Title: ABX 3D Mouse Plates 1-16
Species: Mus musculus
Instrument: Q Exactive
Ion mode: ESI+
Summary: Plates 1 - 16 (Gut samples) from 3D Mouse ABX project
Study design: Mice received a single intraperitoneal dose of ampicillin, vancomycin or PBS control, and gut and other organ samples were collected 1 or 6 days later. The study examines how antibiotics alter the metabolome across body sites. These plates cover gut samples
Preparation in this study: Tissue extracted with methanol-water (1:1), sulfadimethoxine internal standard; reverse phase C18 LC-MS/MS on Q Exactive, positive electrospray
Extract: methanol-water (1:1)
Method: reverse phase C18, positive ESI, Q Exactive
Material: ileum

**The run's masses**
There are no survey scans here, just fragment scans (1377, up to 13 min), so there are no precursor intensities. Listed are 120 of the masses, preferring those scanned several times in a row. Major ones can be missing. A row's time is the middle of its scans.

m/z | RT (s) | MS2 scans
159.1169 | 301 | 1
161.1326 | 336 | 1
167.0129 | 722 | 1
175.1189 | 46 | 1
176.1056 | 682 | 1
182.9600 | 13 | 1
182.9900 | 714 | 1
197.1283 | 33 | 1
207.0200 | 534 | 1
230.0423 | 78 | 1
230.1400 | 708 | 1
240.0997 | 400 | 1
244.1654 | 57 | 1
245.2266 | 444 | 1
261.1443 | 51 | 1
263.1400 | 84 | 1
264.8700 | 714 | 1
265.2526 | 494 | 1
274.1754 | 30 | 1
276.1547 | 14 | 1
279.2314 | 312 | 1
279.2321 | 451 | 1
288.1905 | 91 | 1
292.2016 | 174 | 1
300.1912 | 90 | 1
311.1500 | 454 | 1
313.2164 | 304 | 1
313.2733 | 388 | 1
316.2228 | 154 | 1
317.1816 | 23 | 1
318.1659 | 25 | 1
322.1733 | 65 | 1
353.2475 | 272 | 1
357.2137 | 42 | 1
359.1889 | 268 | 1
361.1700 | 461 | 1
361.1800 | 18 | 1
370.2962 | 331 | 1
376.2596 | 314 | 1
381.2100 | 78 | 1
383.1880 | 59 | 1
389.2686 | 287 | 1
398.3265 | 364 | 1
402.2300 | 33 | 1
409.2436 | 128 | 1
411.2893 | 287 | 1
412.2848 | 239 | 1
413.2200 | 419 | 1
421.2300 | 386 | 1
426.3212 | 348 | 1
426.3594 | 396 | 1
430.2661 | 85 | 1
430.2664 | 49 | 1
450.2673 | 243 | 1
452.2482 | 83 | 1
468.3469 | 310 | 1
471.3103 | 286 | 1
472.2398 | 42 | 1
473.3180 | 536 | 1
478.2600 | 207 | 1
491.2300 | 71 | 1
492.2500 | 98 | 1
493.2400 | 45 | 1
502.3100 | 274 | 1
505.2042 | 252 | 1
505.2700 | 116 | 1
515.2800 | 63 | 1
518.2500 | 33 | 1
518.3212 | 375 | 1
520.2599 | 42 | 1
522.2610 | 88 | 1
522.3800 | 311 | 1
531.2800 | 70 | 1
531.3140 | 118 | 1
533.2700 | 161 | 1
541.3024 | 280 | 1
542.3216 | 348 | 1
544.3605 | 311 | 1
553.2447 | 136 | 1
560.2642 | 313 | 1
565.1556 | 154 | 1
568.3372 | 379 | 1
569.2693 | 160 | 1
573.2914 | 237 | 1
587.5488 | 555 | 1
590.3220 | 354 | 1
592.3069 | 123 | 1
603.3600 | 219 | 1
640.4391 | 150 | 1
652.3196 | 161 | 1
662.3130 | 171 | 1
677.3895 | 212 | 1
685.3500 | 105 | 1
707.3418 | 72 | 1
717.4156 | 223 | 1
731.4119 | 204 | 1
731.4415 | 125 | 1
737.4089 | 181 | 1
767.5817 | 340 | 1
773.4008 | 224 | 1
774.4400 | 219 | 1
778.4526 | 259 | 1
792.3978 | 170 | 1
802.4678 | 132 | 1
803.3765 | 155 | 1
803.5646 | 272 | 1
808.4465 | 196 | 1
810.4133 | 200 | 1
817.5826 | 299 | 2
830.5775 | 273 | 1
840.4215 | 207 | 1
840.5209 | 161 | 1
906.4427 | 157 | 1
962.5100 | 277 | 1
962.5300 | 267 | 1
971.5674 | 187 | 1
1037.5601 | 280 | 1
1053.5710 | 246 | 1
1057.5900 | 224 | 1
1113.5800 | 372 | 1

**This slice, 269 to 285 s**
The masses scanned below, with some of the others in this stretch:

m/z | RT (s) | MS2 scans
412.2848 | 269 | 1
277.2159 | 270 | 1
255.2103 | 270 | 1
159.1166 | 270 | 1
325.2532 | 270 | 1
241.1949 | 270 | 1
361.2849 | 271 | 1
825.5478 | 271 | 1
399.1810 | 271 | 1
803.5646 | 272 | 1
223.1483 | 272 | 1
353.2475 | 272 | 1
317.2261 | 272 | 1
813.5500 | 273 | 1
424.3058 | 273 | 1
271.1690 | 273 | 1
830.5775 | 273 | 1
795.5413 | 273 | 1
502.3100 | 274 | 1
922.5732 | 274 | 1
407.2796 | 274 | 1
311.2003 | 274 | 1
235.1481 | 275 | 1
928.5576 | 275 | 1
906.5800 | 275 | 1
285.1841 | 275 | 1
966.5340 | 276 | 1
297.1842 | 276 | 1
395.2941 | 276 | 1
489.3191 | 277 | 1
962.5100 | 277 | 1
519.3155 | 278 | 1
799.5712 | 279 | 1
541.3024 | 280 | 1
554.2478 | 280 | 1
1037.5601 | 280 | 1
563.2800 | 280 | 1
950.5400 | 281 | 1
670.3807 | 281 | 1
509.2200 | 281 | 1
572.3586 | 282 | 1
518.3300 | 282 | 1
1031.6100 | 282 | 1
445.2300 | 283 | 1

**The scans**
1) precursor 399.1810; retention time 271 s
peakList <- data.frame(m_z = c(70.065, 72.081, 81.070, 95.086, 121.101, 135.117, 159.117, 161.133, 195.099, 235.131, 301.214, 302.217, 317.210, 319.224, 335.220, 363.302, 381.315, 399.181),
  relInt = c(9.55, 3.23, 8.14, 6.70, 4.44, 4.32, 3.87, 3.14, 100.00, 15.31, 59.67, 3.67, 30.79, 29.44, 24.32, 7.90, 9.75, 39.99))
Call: Ion C18H32NaO6S+, likely [M+Na]+ of C18H32O6S; structure open. Estimated probability 0.94.
Peaks: 81.070: C6H9+; 95.086: C7H11+; 121.101: C9H13+; 135.117: C10H15+; 195.099: C9H16NaO3+; 235.131: C12H20NaO3+; 301.214: C18H30NaO2+ (loss of H2O4S); 317.210: C18H30NaO3+ (loss of H2O3S); 319.224: C18H32NaO3+ (loss of SO3); 335.220: C18H32NaO4+ (loss of O2S); 399.181: C18H32NaO6S+ precursor

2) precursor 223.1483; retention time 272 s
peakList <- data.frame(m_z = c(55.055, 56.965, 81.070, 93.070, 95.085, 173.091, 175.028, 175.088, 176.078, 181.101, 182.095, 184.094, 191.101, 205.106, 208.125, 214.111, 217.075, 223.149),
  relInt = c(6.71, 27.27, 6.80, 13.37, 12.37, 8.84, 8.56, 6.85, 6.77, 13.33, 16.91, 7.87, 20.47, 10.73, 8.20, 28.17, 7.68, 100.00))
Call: Best ion formula, uncertain: C17H19+. The call may need more than this one scan.

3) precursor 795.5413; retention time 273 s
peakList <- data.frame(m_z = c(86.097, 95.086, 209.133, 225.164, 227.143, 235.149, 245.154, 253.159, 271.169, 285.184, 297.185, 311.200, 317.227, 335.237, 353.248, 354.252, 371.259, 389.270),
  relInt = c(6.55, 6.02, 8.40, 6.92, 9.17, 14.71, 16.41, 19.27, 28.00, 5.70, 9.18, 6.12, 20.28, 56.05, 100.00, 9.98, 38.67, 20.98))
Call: Ion formula C48H75O9+; adduct and structure open. This ion alone may not settle the call. Estimated probability 0.95.
Peaks: 95.086: C7H11+; 209.133: C16H17+; 225.164: C17H21+; 227.143: C16H19O+; 235.149: C18H19+; 245.154: C16H21O2+; 253.159: C18H21O+; 271.169: C18H23O2+; 285.184: C19H25O2+; 297.185: C20H25O2+; 311.200: C21H27O2+; 317.227: C24H29+; 335.237: C24H31O+; 353.248: C24H33O2+; 371.259: C24H35O3+; 389.270: C24H37O4+

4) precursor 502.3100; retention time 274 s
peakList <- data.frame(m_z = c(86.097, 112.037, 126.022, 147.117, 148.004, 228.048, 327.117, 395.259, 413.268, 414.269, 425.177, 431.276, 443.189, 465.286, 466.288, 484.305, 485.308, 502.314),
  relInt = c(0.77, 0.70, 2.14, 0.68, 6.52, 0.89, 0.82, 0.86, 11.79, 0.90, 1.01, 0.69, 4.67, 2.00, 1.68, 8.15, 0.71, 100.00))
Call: Losses from the precursor: 2 H2O to 466.288. Fragments with one fitting formula: 147.117 C11H15+, 86.097 C5H12N+. No confident formula. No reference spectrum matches.

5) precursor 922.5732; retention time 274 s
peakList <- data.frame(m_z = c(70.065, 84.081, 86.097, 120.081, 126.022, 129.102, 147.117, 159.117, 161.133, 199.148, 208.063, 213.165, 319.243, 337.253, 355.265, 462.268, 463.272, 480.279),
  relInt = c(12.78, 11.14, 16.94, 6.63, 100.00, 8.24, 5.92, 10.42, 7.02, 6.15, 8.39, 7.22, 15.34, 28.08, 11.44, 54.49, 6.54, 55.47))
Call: Fragments with one fitting formula: 161.133 C12H17+, 159.117 C12H15+, 147.117 C11H15+, 129.102 C6H13N2O+, 120.081 C8H10N+, 86.097 C5H12N+, 84.081 C5H10N+, 70.065 C4H8N+. No confident formula. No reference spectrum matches.

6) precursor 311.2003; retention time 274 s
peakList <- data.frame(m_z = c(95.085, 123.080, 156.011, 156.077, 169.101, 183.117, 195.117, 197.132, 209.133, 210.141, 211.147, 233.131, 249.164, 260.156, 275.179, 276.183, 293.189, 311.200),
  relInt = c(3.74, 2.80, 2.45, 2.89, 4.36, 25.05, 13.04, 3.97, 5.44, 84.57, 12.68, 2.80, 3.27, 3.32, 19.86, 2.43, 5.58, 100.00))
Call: Best ion formula, uncertain: C21H27O2+. Estimated probability 0.77.
Peaks: 95.085: C7H11+; 169.101: C13H13+; 183.117: C14H15+; 195.117: C15H15+; 197.132: C15H17+; 209.133: C16H17+; 210.141: C16H18+•; 275.179: C21H23+ (loss of 2 H2O); 311.200: C21H27O2+ precursor

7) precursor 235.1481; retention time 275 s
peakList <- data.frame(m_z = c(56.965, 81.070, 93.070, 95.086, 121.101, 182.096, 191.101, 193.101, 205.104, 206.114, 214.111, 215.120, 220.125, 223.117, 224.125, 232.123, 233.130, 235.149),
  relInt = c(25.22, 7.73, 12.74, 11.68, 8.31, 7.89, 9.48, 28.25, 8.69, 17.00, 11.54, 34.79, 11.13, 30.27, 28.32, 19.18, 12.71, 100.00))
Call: Losses from the precursor: C3H6 to 193.101. No confident formula. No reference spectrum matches.

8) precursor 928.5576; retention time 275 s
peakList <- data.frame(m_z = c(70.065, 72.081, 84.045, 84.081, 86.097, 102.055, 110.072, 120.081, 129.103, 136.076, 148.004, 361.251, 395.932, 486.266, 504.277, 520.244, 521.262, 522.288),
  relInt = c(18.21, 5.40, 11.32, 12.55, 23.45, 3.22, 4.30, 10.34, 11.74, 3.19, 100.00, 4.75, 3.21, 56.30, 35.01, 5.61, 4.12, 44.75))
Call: Fragments with one fitting formula: 129.103 C6H13N2O+, 120.081 C8H10N+, 86.097 C5H12N+, 84.081 C5H10N+, 84.045 C4H6NO+, 72.081 C4H10N+, 70.065 C4H8N+. No confident formula. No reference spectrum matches.

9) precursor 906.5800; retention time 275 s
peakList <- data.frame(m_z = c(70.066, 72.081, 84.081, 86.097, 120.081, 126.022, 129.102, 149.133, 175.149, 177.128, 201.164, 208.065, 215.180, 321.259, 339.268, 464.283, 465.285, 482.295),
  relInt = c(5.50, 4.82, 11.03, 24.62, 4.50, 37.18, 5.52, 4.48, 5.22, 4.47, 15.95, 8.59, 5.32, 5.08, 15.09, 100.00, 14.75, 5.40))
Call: Fragments with one fitting formula: 129.102 C6H13N2O+, 86.097 C5H12N+, 84.081 C5H10N+, 70.066 C4H8N+. No confident formula. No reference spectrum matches.

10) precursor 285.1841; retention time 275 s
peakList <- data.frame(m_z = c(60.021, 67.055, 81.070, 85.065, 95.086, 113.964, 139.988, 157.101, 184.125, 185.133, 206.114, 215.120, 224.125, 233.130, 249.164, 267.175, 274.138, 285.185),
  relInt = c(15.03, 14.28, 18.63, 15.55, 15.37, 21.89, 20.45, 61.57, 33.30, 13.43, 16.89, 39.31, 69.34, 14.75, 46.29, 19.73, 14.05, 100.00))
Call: Ion formula C19H25O2+; adduct and structure open. Estimated probability 0.99.
Peaks: 67.055: C5H7+; 81.070: C6H9+; 85.065: C5H9O+; 95.086: C7H11+; 157.101: C12H13+; 184.125: C14H16+•; 185.133: C14H17+; 249.164: C19H21+ (loss of 2 H2O); 267.175: C19H23O+ (loss of H2O); 285.185: C19H25O2+ precursor

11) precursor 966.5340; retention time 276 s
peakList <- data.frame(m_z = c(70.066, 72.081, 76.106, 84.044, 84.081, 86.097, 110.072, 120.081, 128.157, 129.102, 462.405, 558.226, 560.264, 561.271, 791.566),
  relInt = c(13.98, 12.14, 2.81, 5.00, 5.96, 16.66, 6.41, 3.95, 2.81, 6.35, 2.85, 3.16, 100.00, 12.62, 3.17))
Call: Fragments with one fitting formula: 129.102 C6H13N2O+, 110.072 C5H8N3+, 86.097 C5H12N+, 84.081 C5H10N+, 84.044 C4H6NO+, 72.081 C4H10N+, 70.066 C4H8N+. No confident formula. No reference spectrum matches.

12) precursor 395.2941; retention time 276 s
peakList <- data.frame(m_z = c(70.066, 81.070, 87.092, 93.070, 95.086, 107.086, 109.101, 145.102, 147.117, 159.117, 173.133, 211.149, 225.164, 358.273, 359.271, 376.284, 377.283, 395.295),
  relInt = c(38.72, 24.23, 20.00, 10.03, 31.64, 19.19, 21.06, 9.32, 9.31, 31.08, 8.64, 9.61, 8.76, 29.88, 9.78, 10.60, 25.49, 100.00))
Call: Losses from the precursor: H2O to 377.283. Fragments with one fitting formula: 173.133 C13H17+, 159.117 C12H15+, 147.117 C11H15+, 145.102 C11H13+, 109.101 C8H13+, 107.086 C8H11+, 95.086 C7H11+, 93.070 C7H9+, 87.092 C4H11N2+, 81.070 C6H9+, 70.066 C4H8N+. No confident formula. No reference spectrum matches.

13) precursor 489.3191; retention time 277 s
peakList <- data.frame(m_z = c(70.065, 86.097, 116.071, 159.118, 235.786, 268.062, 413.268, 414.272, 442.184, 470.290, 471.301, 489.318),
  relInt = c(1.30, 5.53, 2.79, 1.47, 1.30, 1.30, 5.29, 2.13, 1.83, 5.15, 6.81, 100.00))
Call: Fragments with one fitting formula: 116.071 C5H10NO2+, 86.097 C5H12N+, 70.065 C4H8N+. No confident formula. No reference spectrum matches.

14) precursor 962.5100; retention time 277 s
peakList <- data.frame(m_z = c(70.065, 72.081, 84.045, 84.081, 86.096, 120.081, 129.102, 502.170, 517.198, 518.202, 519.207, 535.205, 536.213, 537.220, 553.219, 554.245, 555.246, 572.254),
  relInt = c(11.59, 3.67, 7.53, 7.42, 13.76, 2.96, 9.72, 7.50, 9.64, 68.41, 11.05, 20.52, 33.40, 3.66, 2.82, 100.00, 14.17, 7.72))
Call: Fragments with one fitting formula: 129.102 C6H13N2O+, 86.096 C5H12N+, 84.081 C5H10N+, 84.045 C4H6NO+, 70.065 C4H8N+. No confident formula. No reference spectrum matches.

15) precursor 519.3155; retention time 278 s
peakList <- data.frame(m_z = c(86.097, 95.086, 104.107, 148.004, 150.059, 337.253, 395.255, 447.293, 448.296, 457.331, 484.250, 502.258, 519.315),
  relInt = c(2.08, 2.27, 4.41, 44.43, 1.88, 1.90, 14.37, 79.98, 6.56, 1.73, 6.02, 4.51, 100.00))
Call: [M+Na]+ of C24H48O10; best candidate, uncertain: CCCCCCCOCCOCCOCCOCCOCCOCCOCCOCCC(=O)O. A better scan would help confirm this. Estimated probability 0.58.
Peaks: 447.293: C21H44NaO8+ (loss of C3H4O2); 519.315: C24H48NaO10+ precursor
Structure candidates for C24H48O10 [M+Na]+, most likely first: CCCCCCCOCCOCCOCCOCCOCCOCCOCCOCCC(=O)O 0.58; something else 0.42

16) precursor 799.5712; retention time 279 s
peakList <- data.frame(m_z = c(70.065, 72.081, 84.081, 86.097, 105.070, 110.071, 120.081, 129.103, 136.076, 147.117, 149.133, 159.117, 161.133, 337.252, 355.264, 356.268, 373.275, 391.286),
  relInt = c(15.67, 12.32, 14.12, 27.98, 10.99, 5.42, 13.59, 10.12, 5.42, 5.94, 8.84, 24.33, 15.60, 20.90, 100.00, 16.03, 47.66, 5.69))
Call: Fragments with one fitting formula: 161.133 C12H17+, 159.117 C12H15+, 149.133 C11H17+, 147.117 C11H15+, 136.076 C8H10NO+, 129.103 C6H13N2O+, 120.081 C8H10N+, 110.071 C5H8N3+, 105.070 C8H9+, 86.097 C5H12N+, 84.081 C5H10N+, 72.081 C4H10N+, 70.065 C4H8N+. No confident formula. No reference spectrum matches.

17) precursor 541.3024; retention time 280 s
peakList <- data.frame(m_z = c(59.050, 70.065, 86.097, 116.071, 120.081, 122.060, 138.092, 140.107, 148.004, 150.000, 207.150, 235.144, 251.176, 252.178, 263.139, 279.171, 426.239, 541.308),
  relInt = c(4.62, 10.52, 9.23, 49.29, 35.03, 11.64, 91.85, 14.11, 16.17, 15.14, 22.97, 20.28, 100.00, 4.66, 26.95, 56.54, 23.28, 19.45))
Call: Ion C29H41N4O6+, likely [M+H]+ of C29H40N4O6; structure open. Estimated probability 0.74.
Peaks: 59.050: C3H7O+; 70.065: C4H8N+; 86.097: C5H12N+; 116.071: C5H10NO2+; 120.081: C8H10N+; 122.060: C7H8NO+; 138.092: C8H12NO+; 140.107: C8H14NO+; 207.150: C12H19N2O+; 235.144: C13H19N2O2+; 251.176: C14H23N2O2+; 263.139: C14H19N2O3+; 279.171: C15H23N2O3+; 426.239: C24H32N3O4+; 541.308: C29H41N4O6+ precursor

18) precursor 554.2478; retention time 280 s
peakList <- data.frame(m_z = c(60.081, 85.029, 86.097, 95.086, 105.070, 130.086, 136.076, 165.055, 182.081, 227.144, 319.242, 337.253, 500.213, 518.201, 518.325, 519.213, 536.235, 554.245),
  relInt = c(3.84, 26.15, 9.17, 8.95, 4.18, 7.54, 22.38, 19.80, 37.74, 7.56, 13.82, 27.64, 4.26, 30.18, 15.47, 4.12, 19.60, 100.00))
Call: Fragments with one fitting formula: 136.076 C8H10NO+, 130.086 C6H12NO2+, 105.070 C8H9+, 95.086 C7H11+, 86.097 C5H12N+, 85.029 C4H5O2+, 60.081 C3H10N+. Ranked ion formulas (unconfirmed): C27H37N3NaO8+, score 0.44. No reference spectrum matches.

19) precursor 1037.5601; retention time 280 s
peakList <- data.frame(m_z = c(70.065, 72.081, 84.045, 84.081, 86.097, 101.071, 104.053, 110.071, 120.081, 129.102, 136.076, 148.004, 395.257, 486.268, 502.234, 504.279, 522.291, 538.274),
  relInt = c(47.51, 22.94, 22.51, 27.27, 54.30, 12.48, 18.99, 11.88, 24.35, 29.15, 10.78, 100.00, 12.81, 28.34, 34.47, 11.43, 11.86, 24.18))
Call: Fragments with one fitting formula: 136.076 C8H10NO+, 129.102 C6H13N2O+, 120.081 C8H10N+, 110.071 C5H8N3+, 101.071 C4H9N2O+, 86.097 C5H12N+, 84.081 C5H10N+, 84.045 C4H6NO+, 72.081 C4H10N+, 70.065 C4H8N+. No confident formula. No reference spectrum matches.

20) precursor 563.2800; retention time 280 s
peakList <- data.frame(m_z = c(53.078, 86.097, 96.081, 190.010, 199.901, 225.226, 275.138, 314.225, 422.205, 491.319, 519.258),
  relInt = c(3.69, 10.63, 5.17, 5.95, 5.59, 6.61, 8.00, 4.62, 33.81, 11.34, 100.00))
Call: Fragments with one fitting formula: 96.081 C6H10N+, 86.097 C5H12N+. No confident formula. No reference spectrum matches.

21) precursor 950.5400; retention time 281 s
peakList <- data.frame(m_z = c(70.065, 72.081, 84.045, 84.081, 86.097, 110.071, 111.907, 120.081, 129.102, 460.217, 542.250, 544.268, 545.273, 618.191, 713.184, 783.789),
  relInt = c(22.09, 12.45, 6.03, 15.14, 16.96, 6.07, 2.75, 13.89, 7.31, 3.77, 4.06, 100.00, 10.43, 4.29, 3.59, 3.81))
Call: Fragments with one fitting formula: 120.081 C8H10N+, 110.071 C5H8N3+, 86.097 C5H12N+, 84.081 C5H10N+, 84.045 C4H6NO+, 72.081 C4H10N+, 70.065 C4H8N+. No confident formula. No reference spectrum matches.

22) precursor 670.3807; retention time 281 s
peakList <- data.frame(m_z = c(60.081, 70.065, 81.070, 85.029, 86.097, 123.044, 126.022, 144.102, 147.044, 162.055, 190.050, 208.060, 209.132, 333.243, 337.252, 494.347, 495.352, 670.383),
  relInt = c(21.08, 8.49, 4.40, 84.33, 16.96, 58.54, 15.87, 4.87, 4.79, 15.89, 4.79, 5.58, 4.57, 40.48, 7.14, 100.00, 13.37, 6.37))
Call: Ion C34H56NO12+, likely [M+H]+ of C34H55NO12; structure open. Estimated probability 0.91.
Peaks: 60.081: C3H10N+; 70.065: C4H8N+; 81.070: C6H9+; 85.029: C4H5O2+; 86.097: C5H12N+; 123.044: C7H7O2+; 144.102: C7H14NO2+; 147.044: C9H7O2+; 162.055: C9H8NO2+; 190.050: C10H8NO3+; 208.060: C10H10NO4+; 209.132: C16H17+; 333.243: C21H33O3+; 337.252: C24H33O+; 494.347: C28H48NO6+; 670.383: C34H56NO12+ precursor
Structure candidates for C34H55NO12 [M+H]+, most likely first: C[N+](C)(C)CC(CC(=O)[O-])OC(=O)CCCCCCCCCCCCCCc1cc(O)cc(OC2OC(C(=O)O)C(O)C(O)C2O)c1 (in silico) 0.22; something else 0.78

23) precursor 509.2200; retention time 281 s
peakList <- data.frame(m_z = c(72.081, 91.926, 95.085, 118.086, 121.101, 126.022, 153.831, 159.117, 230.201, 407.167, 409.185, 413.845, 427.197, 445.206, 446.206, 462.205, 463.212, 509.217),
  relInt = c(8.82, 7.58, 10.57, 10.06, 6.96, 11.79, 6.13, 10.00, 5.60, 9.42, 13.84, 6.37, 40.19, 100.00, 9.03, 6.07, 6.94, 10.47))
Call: Fragments with one fitting formula: 159.117 C12H15+, 121.101 C9H13+, 118.086 C5H12NO2+, 95.085 C7H11+, 72.081 C4H10N+. No confident formula. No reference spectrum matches.

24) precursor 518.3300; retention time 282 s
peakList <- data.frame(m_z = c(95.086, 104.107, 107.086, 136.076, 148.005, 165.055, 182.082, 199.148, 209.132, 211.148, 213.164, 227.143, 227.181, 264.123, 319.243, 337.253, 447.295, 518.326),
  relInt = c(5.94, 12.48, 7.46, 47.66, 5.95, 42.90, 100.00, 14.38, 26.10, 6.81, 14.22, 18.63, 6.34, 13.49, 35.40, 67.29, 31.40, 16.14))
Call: Ranked ion formulas (unconfirmed): C30H48NO4S+, score 0.82. If C30H48NO4S+: fragments: 337.253 C24H33O+, 319.243 C24H31+, 264.123 C14H18NO4+, 227.181 C17H23+, 227.143 C16H19O+, 213.164 C16H21+, 211.148 C16H19+, 209.132 C16H17+, 199.148 C15H19+, 182.082 C9H12NO3+, 165.055 C9H9O3+, 136.076 C8H10NO+, 107.086 C8H11+, 104.107 C5H14NO+, 95.086 C7H11+. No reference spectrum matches.

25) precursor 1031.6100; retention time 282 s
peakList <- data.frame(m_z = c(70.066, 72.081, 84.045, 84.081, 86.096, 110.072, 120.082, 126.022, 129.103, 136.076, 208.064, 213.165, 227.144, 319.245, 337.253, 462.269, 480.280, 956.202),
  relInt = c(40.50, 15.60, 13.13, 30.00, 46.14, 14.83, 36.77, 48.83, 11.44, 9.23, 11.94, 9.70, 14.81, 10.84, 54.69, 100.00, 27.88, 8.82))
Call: Fragments with one fitting formula: 136.076 C8H10NO+, 129.103 C6H13N2O+, 86.096 C5H12N+, 84.081 C5H10N+, 84.045 C4H6NO+, 72.081 C4H10N+, 70.066 C4H8N+. No confident formula. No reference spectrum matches.

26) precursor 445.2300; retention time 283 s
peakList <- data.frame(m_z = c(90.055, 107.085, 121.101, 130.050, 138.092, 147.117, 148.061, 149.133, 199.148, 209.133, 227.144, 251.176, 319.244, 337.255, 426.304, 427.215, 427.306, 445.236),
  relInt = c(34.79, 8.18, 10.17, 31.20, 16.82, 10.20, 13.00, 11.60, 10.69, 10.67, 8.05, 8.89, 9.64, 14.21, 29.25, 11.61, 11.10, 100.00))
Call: Fragments with one fitting formula: 149.133 C11H17+, 148.061 C5H10NO4+, 147.117 C11H15+, 138.092 C8H12NO+, 130.050 C5H8NO3+, 121.101 C9H13+, 107.085 C8H11+, 90.055 C3H8NO2+. No confident formula. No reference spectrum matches.

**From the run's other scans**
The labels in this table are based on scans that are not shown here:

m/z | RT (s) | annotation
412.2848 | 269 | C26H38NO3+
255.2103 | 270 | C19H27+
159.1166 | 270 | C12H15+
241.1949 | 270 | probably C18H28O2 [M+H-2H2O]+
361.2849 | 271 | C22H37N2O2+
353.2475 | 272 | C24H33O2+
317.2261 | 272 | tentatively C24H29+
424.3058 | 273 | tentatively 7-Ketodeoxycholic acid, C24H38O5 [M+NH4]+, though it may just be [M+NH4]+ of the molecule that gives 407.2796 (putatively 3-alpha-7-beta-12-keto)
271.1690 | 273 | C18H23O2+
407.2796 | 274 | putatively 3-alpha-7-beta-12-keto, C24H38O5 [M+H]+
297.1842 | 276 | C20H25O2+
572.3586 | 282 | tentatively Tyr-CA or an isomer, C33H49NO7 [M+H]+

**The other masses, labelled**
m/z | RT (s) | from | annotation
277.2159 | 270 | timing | probably [M+H]+ of the molecule that gives 241.1949 (C18H28O2)
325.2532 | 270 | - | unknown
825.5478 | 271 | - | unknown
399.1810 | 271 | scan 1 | probably C18H32O6S [M+Na]+
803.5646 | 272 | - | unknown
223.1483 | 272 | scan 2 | tentatively C17H19+
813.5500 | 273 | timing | probably [2M+H]+ of the molecule that gives 407.2796 (putatively 3-alpha-7-beta-12-keto)
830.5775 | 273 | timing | probably [2M+NH4]+ of the molecule that gives 407.2796 (putatively 3-alpha-7-beta-12-keto)
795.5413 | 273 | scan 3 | probably C48H75O9+
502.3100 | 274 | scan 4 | unknown
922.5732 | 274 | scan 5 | unknown
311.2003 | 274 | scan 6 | tentatively C21H27O2+
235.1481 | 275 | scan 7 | unknown
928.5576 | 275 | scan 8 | unknown
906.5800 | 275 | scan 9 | unknown
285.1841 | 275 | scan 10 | C19H25O2+
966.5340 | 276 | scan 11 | unknown
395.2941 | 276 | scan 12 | unknown
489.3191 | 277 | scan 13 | unknown
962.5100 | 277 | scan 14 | unknown
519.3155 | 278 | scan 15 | tentatively CCCCCCCOCCOCCOCCOCCOCCOCCOCCOCCC(=O)O, C24H48O10 [M+Na]+, usually a lab contaminant
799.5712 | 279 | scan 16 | unknown
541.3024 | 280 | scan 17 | probably C29H40N4O6 [M+H]+
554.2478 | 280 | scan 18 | unknown
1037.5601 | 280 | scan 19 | unknown
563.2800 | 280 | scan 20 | unknown
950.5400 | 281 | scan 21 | unknown
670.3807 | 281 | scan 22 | probably C34H55NO12 [M+H]+
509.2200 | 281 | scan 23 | unknown
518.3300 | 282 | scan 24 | unknown
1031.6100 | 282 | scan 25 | unknown
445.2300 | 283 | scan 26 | unknown

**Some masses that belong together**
- At 270 s, 2 masses probably come from one molecule, C18H28O2: 241.1949 [M+H-2H2O]+ and 277.2159 [M+H]+.
- At 274 s, 3 masses probably come from one molecule, putatively 3-alpha-7-beta-12-keto (C24H38O5): 407.2796 [M+H]+, 813.5500 [2M+H]+ and 830.5775 [2M+NH4]+.